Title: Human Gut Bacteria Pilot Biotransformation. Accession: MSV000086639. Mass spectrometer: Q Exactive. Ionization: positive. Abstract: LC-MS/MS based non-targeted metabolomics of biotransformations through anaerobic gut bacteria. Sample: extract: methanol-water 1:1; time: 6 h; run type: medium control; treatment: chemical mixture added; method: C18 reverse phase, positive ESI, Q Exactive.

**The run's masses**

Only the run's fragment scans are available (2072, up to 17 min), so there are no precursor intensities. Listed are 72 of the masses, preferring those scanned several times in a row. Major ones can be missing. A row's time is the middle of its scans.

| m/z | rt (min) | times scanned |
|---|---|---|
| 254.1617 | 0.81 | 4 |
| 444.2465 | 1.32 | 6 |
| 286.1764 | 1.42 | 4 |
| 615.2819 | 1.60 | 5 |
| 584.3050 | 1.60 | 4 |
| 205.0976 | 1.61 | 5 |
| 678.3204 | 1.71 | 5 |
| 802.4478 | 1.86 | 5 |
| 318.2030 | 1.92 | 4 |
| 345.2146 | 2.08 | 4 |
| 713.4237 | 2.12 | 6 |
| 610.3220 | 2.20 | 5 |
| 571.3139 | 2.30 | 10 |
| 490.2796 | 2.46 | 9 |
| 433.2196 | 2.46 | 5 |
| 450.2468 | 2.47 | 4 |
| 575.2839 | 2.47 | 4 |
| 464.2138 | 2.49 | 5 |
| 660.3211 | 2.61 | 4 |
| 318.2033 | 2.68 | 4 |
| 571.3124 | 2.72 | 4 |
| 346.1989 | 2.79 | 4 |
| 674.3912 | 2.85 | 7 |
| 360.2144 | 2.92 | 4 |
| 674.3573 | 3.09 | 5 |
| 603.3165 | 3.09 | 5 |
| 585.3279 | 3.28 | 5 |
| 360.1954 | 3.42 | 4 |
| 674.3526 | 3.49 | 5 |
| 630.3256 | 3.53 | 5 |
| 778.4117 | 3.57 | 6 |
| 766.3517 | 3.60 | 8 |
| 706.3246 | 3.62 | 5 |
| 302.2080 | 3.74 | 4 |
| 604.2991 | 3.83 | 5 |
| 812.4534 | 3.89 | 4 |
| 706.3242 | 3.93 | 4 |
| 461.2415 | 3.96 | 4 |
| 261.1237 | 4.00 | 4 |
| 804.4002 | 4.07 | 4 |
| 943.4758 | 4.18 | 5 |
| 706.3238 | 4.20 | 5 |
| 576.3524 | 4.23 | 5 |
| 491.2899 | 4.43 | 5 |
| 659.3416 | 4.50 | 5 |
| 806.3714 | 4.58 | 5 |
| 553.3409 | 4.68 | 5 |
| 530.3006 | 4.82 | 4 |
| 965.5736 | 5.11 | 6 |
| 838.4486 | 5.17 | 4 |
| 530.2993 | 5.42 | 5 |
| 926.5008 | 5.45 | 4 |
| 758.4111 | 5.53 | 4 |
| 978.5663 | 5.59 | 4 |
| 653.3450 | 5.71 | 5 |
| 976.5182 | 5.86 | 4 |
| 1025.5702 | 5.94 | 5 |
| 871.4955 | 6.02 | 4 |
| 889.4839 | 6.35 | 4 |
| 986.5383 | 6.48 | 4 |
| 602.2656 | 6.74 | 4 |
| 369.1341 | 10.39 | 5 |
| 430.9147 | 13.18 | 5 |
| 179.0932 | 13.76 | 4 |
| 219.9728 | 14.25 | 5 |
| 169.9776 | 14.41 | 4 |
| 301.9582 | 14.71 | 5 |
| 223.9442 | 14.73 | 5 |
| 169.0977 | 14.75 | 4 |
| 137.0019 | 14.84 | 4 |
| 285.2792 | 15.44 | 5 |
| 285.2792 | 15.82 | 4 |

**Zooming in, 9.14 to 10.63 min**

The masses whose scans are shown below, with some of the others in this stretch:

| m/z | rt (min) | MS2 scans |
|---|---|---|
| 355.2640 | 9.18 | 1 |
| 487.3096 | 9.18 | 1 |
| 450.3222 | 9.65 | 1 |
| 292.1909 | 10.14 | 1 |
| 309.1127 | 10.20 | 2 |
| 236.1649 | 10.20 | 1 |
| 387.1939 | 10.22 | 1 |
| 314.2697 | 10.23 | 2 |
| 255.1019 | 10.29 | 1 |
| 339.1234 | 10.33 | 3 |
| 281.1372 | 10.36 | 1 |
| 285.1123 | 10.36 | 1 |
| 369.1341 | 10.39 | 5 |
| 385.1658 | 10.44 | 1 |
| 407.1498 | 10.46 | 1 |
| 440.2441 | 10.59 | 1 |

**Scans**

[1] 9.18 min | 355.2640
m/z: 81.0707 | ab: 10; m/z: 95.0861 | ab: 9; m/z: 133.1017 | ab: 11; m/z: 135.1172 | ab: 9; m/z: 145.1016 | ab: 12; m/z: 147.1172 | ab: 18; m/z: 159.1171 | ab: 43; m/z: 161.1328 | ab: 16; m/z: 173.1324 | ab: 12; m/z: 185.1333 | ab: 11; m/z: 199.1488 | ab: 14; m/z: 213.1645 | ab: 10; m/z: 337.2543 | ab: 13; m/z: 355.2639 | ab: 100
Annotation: Ion formula C24H35O2+; adduct and structure open.
Annotated peaks:
  355.2639 C24H35O2+ precursor
  337.2543 C24H33O+ (loss of H2O)
  213.1645 C16H21+
  199.1488 C15H19+
  185.1333 C14H17+
  173.1324 C13H17+
  161.1328 C12H17+
  159.1171 C12H15+
  147.1172 C11H15+
  145.1016 C11H13+
  135.1172 C10H15+
  133.1017 C10H13+
  95.0861 C7H11+
  81.0707 C6H9+

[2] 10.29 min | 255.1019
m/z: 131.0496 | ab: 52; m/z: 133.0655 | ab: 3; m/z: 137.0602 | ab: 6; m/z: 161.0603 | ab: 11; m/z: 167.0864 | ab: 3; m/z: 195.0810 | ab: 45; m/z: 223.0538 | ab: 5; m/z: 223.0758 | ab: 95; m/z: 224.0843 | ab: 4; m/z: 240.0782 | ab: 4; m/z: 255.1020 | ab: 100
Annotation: Ion formula C16H15O3+; adduct and structure open.
Annotated peaks:
  255.1020 C16H15O3+ precursor
  223.0758 C15H11O2+ (loss of CH4O)
  195.0810 C14H11O+ (loss of C2H4O2)
  161.0603 C10H9O2+ (loss of C6H6O)
  137.0602 C8H9O2+
  131.0496 C9H7O+

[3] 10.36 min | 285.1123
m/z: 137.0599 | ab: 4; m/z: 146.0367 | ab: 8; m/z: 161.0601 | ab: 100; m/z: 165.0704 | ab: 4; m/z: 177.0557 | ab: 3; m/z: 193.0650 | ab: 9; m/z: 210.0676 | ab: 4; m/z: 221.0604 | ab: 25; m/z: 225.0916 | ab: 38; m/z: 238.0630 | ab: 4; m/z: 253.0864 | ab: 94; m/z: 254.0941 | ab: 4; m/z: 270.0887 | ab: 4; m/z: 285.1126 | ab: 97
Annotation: Ion formula C17H17O4+; adduct and structure open.
Annotated peaks:
  285.1126 C17H17O4+ precursor
  253.0864 C16H13O3+ (loss of CH4O)
  225.0916 C15H13O2+ (loss of C2H4O2)
  221.0604 C15H9O2+
  193.0650 C14H9O+ (loss of C3H8O3)
  161.0601 C10H9O2+
  137.0599 C8H9O2+

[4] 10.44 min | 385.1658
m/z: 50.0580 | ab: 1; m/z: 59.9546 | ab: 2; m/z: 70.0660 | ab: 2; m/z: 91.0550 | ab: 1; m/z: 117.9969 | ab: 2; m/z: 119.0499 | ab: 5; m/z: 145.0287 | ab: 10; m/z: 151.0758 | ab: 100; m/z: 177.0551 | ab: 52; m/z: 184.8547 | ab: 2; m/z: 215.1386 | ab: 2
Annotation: Ion formula C22H25O6+; adduct and structure open.
Annotated peaks:
  177.0551 C10H9O3+
  151.0758 C9H11O2+
  145.0287 C9H5O2+
  119.0499 C8H7O+

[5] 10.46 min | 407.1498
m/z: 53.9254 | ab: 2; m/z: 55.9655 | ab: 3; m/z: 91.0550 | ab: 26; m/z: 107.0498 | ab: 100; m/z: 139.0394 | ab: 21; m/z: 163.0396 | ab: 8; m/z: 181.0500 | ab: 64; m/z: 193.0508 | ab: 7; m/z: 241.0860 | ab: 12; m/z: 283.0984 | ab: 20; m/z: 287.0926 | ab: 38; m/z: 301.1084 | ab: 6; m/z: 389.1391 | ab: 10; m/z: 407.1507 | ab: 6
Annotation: Ion formula C24H23O6+; adduct and structure open.
Annotated peaks:
  407.1507 C24H23O6+ precursor
  389.1391 C24H21O5+ (loss of H2O)
  301.1084 C17H17O5+
  287.0926 C16H15O5+
  283.0984 C17H15O4+
  241.0860 C15H13O3+
  193.0508 C10H9O4+
  181.0500 C9H9O4+
  163.0396 C9H7O3+
  139.0394 C7H7O3+
  107.0498 C7H7O+
  91.0550 C7H7+

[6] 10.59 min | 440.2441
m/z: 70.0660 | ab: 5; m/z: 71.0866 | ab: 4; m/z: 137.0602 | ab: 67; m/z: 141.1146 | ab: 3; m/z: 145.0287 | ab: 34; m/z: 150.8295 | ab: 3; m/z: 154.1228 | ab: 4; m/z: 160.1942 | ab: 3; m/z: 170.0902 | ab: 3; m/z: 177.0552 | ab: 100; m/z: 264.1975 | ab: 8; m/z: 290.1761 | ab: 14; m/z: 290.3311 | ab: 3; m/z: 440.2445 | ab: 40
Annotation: Ion formula C26H34NO5+; adduct and structure open.
Annotated peaks:
  440.2445 C26H34NO5+ precursor
  290.1761 C17H24NO3+
  264.1975 C16H26NO2+
  177.0552 C10H9O3+
  154.1228 C9H16NO+
  145.0287 C9H5O2+
  137.0602 C8H9O2+
  71.0866 C5H11+
  70.0660 C4H8N+

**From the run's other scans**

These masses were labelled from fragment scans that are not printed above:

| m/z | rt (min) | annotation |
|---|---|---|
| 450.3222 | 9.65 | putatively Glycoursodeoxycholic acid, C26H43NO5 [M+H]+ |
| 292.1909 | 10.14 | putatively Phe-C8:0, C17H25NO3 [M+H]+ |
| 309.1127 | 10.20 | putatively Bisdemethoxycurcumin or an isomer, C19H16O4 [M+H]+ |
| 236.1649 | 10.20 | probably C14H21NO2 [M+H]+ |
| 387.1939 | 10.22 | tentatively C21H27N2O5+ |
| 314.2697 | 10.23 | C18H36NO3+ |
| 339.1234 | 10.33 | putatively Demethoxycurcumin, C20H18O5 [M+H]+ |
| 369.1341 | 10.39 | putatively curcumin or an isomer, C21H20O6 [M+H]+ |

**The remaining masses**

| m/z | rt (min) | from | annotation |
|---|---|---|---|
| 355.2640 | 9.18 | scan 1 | C24H35O2+ |
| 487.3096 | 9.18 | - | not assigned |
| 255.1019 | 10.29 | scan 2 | C16H15O3+ |
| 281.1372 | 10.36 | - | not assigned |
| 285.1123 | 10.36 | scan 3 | C17H17O4+ |
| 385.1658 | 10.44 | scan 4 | C22H25O6+ |
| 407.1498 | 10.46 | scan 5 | C24H23O6+ |
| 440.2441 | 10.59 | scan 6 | C26H34NO5+ |